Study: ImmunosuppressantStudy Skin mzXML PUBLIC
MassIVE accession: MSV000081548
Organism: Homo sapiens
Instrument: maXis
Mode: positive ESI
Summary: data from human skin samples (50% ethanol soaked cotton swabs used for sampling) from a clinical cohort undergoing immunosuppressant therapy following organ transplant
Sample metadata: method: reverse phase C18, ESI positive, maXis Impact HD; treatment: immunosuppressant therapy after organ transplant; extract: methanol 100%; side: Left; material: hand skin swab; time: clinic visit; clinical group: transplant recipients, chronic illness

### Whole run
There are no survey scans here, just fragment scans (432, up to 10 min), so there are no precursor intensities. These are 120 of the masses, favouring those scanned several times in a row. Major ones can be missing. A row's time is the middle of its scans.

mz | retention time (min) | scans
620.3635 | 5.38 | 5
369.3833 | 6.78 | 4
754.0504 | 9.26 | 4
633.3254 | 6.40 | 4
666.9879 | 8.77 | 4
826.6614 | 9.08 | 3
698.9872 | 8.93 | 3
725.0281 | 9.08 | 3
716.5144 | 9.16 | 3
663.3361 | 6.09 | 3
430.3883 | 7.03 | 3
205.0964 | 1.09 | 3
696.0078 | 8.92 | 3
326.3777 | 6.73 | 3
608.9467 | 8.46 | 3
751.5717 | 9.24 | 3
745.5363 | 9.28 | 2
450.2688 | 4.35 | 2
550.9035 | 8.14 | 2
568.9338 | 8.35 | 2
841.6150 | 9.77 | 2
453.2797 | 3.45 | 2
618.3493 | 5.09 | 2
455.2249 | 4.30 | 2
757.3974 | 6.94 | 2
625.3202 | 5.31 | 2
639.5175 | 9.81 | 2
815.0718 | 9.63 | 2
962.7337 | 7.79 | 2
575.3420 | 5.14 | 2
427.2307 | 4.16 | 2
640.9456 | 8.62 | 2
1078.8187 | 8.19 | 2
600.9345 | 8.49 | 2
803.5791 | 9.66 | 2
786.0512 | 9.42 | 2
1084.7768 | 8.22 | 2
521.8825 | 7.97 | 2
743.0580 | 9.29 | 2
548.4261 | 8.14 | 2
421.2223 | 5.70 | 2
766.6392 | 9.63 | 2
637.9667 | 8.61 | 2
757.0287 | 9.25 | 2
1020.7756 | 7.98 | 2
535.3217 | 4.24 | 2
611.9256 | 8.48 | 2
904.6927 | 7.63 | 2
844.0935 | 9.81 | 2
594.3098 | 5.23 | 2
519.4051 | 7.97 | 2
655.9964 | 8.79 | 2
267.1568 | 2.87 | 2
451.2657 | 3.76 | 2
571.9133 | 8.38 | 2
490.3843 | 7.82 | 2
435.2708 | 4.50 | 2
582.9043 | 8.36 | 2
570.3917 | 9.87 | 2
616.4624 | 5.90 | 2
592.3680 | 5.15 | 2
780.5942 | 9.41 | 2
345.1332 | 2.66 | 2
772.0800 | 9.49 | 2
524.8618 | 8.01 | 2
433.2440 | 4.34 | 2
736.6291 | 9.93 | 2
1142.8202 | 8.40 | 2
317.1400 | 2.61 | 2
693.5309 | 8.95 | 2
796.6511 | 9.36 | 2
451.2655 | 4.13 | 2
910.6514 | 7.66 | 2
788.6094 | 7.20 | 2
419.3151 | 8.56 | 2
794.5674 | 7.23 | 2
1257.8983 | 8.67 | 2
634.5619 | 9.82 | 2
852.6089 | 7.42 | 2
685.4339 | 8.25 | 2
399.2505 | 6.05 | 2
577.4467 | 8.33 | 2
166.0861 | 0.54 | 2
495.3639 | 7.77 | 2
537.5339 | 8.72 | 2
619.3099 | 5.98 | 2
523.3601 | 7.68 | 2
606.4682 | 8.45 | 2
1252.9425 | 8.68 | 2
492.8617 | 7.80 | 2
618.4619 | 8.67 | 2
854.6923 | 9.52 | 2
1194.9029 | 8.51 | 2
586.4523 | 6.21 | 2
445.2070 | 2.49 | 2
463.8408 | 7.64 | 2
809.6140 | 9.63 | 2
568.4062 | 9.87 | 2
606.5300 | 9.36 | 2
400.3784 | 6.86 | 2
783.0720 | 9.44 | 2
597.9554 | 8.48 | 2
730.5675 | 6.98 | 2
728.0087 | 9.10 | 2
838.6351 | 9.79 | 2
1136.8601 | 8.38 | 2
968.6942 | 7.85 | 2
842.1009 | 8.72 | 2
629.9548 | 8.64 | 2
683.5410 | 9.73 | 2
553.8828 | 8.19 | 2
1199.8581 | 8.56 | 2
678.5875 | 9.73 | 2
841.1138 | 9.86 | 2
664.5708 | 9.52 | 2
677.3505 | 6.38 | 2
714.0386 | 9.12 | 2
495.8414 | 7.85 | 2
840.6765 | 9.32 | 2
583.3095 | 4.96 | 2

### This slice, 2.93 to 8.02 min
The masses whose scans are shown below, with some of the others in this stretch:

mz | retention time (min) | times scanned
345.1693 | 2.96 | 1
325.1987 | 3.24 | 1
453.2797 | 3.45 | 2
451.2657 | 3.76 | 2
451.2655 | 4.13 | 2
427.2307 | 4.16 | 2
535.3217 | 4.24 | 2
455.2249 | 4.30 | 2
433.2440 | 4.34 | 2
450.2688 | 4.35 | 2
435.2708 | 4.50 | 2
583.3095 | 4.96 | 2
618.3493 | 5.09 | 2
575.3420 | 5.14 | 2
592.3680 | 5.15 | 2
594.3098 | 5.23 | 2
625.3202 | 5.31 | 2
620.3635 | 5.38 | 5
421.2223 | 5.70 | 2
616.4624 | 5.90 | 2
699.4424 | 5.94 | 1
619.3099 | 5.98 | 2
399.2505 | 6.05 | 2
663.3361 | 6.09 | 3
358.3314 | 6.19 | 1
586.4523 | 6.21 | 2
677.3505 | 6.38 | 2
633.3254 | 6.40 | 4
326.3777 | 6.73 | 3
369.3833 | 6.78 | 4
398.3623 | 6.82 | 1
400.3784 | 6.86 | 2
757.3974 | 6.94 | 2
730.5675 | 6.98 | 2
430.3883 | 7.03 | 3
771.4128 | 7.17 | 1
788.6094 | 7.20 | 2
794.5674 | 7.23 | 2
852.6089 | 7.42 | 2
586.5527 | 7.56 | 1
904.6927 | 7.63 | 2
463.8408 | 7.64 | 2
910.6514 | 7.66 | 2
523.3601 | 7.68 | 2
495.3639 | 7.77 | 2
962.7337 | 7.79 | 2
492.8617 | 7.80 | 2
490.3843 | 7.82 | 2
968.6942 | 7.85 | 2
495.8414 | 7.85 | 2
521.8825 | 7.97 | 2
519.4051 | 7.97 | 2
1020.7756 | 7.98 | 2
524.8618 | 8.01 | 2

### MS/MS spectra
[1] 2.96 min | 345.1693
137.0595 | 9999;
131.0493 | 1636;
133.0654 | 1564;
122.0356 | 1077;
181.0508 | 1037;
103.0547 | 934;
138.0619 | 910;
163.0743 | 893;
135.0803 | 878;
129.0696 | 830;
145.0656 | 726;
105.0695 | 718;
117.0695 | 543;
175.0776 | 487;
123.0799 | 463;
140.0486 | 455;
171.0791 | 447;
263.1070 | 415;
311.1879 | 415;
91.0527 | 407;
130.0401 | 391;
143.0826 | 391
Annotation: Composition C20H25O5+; not identified further. Confidence 1.00.
Annotated peaks:
m/z 263.1070 C18H15O2+
m/z 181.0508 C9H9O4+
m/z 145.0656 C10H9O+
m/z 137.0595 C8H9O2+
m/z 135.0803 C9H11O+
m/z 133.0654 C9H9O+
m/z 131.0493 C9H7O+
m/z 129.0696 C10H9+
m/z 123.0799 C8H11O+
m/z 122.0356 C7H6O2+•
m/z 117.0695 C9H9+
m/z 105.0695 C8H9+
m/z 103.0547 C8H7+

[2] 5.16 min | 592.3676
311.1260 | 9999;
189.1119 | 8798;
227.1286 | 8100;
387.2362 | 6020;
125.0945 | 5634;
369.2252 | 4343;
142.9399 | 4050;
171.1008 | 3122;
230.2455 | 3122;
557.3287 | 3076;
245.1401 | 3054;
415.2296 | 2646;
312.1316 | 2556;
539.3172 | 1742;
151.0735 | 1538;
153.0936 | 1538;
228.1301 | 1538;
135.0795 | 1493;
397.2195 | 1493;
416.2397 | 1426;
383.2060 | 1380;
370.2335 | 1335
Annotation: Composition C29H54NO11+; not identified further. Confidence 0.96.
Annotated peaks:
m/z 557.3287 C29H49O10+ (loss of H2O + NH3)
m/z 416.2397 C21H36O8+•
m/z 387.2362 C20H35O7+
m/z 370.2335 C20H34O6+•
m/z 369.2252 C20H33O6+
m/z 311.1260 C19H19O4+
m/z 245.1401 C15H19NO2+•
m/z 227.1286 C12H19O4+
m/z 189.1119 C9H17O4+
m/z 171.1008 C9H15O3+
m/z 135.0795 C9H11O+

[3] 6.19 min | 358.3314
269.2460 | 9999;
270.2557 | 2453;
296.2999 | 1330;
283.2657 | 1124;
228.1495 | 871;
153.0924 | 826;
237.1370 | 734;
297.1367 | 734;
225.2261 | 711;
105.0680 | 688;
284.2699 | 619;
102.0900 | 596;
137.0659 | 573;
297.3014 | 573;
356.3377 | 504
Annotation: Composition C21H44NO3+; not identified further. A better scan would help confirm this. Confidence 0.92.
Annotated peaks:
m/z 269.2460 C17H33O2+ (loss of C4H11NO)

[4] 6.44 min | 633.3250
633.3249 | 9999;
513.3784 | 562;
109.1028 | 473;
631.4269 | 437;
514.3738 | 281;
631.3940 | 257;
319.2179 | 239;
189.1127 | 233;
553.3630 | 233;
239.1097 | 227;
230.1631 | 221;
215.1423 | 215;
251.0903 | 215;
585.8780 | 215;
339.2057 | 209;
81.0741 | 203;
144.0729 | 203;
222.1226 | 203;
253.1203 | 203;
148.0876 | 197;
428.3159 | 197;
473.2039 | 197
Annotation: No formula scored well. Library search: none.

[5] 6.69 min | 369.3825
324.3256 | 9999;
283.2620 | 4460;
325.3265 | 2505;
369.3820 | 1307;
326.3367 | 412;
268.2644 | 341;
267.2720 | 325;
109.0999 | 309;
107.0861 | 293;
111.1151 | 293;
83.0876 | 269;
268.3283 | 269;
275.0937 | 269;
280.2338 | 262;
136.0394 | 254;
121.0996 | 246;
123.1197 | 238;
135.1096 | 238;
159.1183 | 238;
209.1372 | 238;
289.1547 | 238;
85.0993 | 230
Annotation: Tentatively Stearamidopropyl dimethylamine, CCCCCCCCCCCCCCCCCC(=O)NCCCN(C)C or a related isomer (C23H48N2O, [M+H]+). A better scan would help confirm this. Confidence 0.61.
Annotated peaks:
m/z 369.3820 precursor
m/z 324.3256 C21H42NO+ (loss of C2H7N)

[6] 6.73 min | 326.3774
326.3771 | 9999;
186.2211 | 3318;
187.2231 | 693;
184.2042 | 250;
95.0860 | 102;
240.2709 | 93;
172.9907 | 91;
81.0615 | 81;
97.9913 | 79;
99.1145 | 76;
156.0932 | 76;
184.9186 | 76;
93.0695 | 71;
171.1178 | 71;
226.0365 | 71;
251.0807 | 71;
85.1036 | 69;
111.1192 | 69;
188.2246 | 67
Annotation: Tentatively Didecyl-dimethylammonium, CCCCCCCCCC[N+](C)(C)CCCCCCCCCC or a related isomer (C22H48N, [M]+). A better scan would help confirm this. Confidence 0.58.
Annotated peaks:
m/z 326.3771 precursor
m/z 186.2211 C12H28N+

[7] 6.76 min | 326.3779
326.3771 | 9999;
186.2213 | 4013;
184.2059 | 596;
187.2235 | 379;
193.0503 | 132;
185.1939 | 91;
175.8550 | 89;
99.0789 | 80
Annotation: Tentatively Didecyl-dimethylammonium, CCCCCCCCCC[N+](C)(C)CCCCCCCCCC or a related isomer (C22H48N, [M]+). A better scan would help confirm this. Confidence 0.53.
Annotated peaks:
m/z 326.3771 precursor
m/z 186.2213 C12H28N+
m/z 184.2059 C12H26N+

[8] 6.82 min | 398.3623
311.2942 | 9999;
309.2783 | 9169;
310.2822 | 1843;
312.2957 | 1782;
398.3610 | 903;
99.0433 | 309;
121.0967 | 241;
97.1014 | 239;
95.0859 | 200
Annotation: Composition C24H48NO3+; not identified further. Confidence 0.91.
Annotated peaks:
m/z 398.3610 precursor
m/z 311.2942 C20H39O2+ (loss of C4H9NO)
m/z 309.2783 C20H37O2+ (loss of C4H11NO)
Candidates for C24H48NO3 [M]+, with the chance of each:
CCCCCCCCC=CCCCCCCCC(=O)OCC[N+](C)(C)CCO 39%
something else 61%

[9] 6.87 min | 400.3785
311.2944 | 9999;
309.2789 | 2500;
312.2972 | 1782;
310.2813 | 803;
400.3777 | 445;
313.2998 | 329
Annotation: Best ion formula, uncertain: C24H50NO3+. A better scan would help confirm this. Confidence 0.70.
Annotated peaks:
m/z 400.3777 precursor
m/z 311.2944 C20H39O2+ (loss of C4H11NO)

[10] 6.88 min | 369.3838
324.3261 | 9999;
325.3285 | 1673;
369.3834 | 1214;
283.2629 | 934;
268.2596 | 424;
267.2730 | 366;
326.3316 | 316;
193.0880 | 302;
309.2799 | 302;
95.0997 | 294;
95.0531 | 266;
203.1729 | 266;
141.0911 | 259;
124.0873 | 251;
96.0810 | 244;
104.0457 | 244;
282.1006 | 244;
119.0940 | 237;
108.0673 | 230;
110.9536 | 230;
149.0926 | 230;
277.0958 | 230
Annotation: Likely Stearamidopropyl dimethylamine, CCCCCCCCCCCCCCCCCC(=O)NCCCN(C)C or a close isomer (C23H48N2O, [M+H]+). Confidence 0.76.
Annotated peaks:
m/z 369.3834 precursor
m/z 324.3261 C21H42NO+ (loss of C2H7N)

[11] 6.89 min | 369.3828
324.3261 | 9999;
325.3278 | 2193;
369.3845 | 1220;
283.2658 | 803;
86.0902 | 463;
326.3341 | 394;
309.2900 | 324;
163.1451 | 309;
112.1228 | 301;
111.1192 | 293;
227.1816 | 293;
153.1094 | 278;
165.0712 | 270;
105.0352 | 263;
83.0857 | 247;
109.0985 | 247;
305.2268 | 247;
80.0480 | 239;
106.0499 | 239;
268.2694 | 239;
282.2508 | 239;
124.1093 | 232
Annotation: Likely Stearamidopropyl dimethylamine, CCCCCCCCCCCCCCCCCC(=O)NCCCN(C)C or a close isomer (C23H48N2O, [M+H]+). A better scan would help confirm this. Confidence 0.76.
Annotated peaks:
m/z 369.3845 precursor
m/z 324.3261 C21H42NO+ (loss of C2H7N)

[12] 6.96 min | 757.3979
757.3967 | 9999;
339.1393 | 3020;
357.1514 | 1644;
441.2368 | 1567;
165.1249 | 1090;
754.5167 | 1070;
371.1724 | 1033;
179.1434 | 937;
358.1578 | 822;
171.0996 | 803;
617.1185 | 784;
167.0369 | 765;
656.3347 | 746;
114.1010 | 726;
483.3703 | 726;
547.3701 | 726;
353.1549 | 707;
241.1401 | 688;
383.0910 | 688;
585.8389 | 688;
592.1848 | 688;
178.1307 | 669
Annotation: No formula scored well. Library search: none.

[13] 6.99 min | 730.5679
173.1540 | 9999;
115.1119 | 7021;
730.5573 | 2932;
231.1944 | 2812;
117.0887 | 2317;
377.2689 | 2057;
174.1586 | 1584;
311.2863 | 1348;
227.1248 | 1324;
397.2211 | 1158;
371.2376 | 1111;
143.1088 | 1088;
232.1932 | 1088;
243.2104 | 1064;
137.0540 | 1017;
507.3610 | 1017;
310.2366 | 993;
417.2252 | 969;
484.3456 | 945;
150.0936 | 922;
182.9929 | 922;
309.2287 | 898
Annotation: Best ion formula, uncertain: C37H80NO12+. Confidence 0.78.
Annotated peaks:
m/z 484.3456 C23H50NO9+
m/z 397.2211 C21H33O7+
m/z 377.2689 C23H37O4+
m/z 310.2366 C18H32NO3+
m/z 309.2287 C15H33O6+
m/z 243.2104 C18H27+
m/z 231.1944 C13H27O3+
m/z 173.1540 C10H21O2+
m/z 115.1119 C7H15O+
Candidates for C37H76O12 [M+NH4]+, with the chance of each:
CCCCOCC(C)OCC(C)OCC(C)OCC(C)OCC(C)OCC(C)OCC(C)OCC(C)OCC(C)OCC(C)OCC(C)O 15%
something else 85%

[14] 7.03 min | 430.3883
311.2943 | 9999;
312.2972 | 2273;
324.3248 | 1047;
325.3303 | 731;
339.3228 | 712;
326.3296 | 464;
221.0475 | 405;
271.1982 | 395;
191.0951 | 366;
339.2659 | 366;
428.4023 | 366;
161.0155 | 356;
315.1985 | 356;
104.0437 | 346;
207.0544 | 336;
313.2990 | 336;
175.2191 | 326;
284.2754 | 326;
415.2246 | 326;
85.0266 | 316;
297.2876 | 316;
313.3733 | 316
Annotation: Best ion formula, uncertain: C25H52NO4+. A better scan would help confirm this. Confidence 0.75.
Annotated peaks:
m/z 324.3248 C21H42NO+
m/z 311.2943 C20H39O2+

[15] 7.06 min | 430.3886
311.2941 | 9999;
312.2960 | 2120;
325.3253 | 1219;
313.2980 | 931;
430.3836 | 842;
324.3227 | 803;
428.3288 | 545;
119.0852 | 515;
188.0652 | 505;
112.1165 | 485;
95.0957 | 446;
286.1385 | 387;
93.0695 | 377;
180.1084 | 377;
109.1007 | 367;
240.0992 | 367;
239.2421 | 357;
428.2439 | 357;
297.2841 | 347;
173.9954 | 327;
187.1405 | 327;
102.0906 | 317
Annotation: Best ion formula, uncertain: C25H52NO4+. A better scan would help confirm this. Confidence 0.75.
Annotated peaks:
m/z 311.2941 C20H39O2+
m/z 119.0852 C9H11+

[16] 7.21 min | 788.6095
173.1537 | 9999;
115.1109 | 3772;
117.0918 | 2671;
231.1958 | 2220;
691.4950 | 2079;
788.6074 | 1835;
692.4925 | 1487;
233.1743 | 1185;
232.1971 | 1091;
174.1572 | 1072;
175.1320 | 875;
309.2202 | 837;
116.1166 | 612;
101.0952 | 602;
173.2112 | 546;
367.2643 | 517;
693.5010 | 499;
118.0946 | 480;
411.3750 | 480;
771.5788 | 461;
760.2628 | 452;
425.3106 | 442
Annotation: Best ion formula, uncertain: C40H86NO13+. A better scan would help confirm this. Confidence 0.78.
Annotated peaks:
m/z 788.6074 precursor
m/z 771.5788 C40H83O13+ (loss of NH3)
m/z 425.3106 C21H45O8+
m/z 367.2643 C25H35O2+
m/z 309.2202 C22H29O+
m/z 233.1743 C12H25O4+
m/z 231.1958 C13H27O3+
m/z 175.1320 C9H19O3+
m/z 173.1537 C10H21O2+
m/z 117.0918 C6H13O2+
m/z 115.1109 C7H15O+
m/z 101.0952 C6H13O+
Candidates for C40H82O13 [M+NH4]+, with the chance of each:
CCCCOCC(C)OCC(C)OCC(C)OCC(C)OCC(C)OCC(C)OCC(C)OCC(C)OCC(C)OCC(C)OCC(C)OCC(C)O 11%
something else 89%

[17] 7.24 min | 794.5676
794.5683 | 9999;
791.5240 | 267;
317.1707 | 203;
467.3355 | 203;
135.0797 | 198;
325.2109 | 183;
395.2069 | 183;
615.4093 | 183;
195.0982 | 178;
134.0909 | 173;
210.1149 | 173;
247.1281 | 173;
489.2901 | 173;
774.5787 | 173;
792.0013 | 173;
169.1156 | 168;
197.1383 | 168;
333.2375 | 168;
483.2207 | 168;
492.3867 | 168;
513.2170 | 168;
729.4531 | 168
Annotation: Best ion formula, uncertain: C45H81NO8P+. A better scan would help confirm this.

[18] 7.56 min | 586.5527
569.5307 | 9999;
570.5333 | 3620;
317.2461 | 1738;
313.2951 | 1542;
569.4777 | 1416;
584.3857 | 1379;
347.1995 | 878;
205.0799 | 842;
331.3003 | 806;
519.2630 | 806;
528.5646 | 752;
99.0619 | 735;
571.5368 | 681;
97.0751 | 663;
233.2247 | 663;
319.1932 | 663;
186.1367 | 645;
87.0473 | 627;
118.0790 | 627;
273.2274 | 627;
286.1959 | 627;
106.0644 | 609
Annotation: By mass alone: 106.0644 C7H8N+. No formula scored well. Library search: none.

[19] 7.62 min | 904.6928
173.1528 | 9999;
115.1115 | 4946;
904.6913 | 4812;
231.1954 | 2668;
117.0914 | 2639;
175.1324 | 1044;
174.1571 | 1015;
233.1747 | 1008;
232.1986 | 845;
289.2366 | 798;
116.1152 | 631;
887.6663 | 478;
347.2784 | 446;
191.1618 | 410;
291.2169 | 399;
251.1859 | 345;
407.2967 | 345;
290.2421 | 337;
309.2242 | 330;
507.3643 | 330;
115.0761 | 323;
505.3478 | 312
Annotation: Best ion formula, uncertain: C46H98NO15+. Confidence 0.66.
Annotated peaks:
m/z 904.6913 precursor
m/z 887.6663 C46H95O15+ (loss of NH3)
m/z 347.2784 C19H39O5+
m/z 289.2366 C16H33O4+
m/z 233.1747 C12H25O4+
m/z 231.1954 C13H27O3+
m/z 175.1324 C9H19O3+
m/z 173.1528 C10H21O2+
m/z 117.0914 C6H13O2+
m/z 115.1115 C7H15O+
Candidates for C46H94O15 [M+NH4]+, with the chance of each:
CCCCOCC(C)OCC(C)OCC(C)OCC(C)OCC(C)OCC(C)OCC(C)OCC(C)OCC(C)OCC(C)OCC(C)OCC(C)OCC(C)OCC(C)O 43%
CCCCOC(C)COC(C)COC(C)COC(C)COC(C)COC(C)COC(C)COC(C)COC(C)COC(C)COC(C)COC(C)COC(C)COC(C)CO 9%
something else 48%

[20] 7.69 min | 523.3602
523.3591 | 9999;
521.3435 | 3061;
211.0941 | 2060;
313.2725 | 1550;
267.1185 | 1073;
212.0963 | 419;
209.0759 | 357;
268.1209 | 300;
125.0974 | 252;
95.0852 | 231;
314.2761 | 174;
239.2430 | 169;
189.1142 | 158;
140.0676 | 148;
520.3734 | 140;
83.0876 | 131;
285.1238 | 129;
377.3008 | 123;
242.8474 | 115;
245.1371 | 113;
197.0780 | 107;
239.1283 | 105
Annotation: Composition C28H52NaO7+; not identified further.

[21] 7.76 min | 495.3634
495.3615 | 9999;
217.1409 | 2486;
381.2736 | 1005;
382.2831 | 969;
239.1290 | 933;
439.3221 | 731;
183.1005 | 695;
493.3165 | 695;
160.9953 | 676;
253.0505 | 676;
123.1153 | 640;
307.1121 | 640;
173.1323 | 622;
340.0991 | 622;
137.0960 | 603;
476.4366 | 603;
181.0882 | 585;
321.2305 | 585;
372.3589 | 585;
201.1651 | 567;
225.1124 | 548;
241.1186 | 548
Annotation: By mass alone: 173.1323 C13H17+. No formula scored well. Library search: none.

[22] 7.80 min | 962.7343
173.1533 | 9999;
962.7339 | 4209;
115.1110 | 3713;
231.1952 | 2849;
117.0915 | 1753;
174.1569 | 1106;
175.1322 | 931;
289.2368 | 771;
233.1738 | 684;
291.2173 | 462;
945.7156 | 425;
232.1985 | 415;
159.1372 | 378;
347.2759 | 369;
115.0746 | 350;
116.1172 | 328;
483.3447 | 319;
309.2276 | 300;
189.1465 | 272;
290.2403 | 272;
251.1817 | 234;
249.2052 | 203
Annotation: Best ion formula, uncertain: C49H104NO16+. Confidence 0.50.
Annotated peaks:
m/z 962.7339 precursor
m/z 291.2173 C15H31O5+
m/z 289.2368 C16H33O4+
m/z 233.1738 C12H25O4+
m/z 231.1952 C13H27O3+
m/z 175.1322 C9H19O3+
m/z 173.1533 C10H21O2+
m/z 117.0915 C6H13O2+
m/z 115.1110 C7H15O+
Candidates for C49H100O16 [M+NH4]+, with the chance of each:
CCCCOCC(C)OCC(C)OCC(C)OCC(C)OCC(C)OCC(C)OCC(C)OCC(C)OCC(C)OCC(C)OCC(C)OCC(C)OCC(C)OCC(C)OCC(C)O (in silico) 13%
something else 87%

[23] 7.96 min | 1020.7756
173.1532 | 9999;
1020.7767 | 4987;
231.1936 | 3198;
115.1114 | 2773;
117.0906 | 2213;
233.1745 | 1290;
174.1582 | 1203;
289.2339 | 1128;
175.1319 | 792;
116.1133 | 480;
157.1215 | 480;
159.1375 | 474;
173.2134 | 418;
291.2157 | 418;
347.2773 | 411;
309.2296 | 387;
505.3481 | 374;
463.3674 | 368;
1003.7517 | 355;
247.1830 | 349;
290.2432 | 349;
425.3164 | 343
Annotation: Best ion formula, uncertain: C52H110NO17+. Confidence 0.64.
Annotated peaks:
m/z 1020.7767 precursor
m/z 347.2773 C19H39O5+
m/z 291.2157 C15H31O5+
m/z 233.1745 C12H25O4+
m/z 175.1319 C9H19O3+
m/z 173.1532 C10H21O2+
m/z 159.1375 C9H19O2+
m/z 157.1215 C9H17O2+
m/z 117.0906 C6H13O2+
m/z 115.1114 C7H15O+
Candidates for C52H106O17 [M+NH4]+, with the chance of each:
CCCCOCC(C)OCC(C)OCC(C)OCC(C)OCC(C)OCC(C)OCC(C)OCC(C)OCC(C)OCC(C)OCC(C)OCC(C)OCC(C)OCC(C)OCC(C)OCC(C)O 48%
something else 52%

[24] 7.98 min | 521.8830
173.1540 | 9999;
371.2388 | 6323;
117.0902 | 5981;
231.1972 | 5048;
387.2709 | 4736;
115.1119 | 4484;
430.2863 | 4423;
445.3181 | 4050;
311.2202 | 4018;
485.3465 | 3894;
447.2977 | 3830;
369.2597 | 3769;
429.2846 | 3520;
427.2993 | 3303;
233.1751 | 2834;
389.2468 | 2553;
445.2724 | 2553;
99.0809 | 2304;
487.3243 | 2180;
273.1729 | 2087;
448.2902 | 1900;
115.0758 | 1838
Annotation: By mass alone: 115.0758 C6H11O2+, 99.0809 C6H11O+. No formula scored well. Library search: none.

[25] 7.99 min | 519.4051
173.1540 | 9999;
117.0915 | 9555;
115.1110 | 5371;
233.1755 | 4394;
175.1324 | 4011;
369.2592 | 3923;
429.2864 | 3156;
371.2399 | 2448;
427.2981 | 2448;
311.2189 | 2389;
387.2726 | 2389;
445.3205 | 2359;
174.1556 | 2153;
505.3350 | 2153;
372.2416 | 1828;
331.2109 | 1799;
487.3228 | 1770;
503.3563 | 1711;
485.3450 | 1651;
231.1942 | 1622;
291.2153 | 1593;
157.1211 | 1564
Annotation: Best ion formula, uncertain: C32H55O5+. A better scan would help confirm this.

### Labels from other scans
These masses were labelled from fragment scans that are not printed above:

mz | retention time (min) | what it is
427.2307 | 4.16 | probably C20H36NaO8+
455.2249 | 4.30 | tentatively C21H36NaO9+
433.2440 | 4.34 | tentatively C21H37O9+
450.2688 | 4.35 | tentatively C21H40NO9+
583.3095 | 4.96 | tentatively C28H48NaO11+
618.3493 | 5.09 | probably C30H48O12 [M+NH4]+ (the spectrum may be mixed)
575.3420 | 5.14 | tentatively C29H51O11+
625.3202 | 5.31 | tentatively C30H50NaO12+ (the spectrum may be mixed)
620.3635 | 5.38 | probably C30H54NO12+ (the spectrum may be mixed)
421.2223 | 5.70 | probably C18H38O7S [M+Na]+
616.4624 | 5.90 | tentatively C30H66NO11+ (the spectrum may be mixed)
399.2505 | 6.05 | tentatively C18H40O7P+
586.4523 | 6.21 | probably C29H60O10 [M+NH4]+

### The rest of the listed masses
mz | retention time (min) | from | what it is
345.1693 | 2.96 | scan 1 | C20H25O5+
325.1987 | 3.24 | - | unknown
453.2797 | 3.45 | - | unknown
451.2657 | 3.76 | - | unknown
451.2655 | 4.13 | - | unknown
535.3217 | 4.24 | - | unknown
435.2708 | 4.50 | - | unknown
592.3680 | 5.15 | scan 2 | C29H54NO11+
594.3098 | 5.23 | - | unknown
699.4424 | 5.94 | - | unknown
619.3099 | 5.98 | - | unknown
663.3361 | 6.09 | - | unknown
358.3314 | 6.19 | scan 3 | probably C21H44NO3+
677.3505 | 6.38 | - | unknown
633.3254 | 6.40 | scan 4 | unknown
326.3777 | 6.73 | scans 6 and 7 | tentatively Didecyl-dimethylammonium or an isomer, C22H48N [M]+, usually a lab contaminant
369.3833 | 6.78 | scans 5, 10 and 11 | likely Stearamidopropyl dimethylamine or an isomer, C23H48N2O [M+H]+, usually a lab contaminant
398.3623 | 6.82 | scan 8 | C24H48NO3+
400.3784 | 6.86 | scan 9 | tentatively C24H50NO3+
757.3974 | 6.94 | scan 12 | unknown
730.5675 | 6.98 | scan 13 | tentatively C37H80NO12+
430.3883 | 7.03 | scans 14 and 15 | tentatively C25H52NO4+
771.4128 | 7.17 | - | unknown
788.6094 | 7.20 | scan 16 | tentatively C40H86NO13+
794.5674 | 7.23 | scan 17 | tentatively C45H81NO8P+
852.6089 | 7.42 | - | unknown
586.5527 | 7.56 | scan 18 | unknown
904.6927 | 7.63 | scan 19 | tentatively C46H98NO15+
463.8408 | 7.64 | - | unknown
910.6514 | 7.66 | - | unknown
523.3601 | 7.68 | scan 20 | probably C28H52NaO7+
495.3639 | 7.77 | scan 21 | unknown
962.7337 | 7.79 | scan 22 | tentatively C49H104NO16+
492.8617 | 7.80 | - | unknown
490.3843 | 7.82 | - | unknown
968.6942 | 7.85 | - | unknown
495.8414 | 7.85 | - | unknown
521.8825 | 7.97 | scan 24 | unknown
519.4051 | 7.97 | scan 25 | tentatively C32H55O5+
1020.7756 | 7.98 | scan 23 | tentatively C52H110NO17+
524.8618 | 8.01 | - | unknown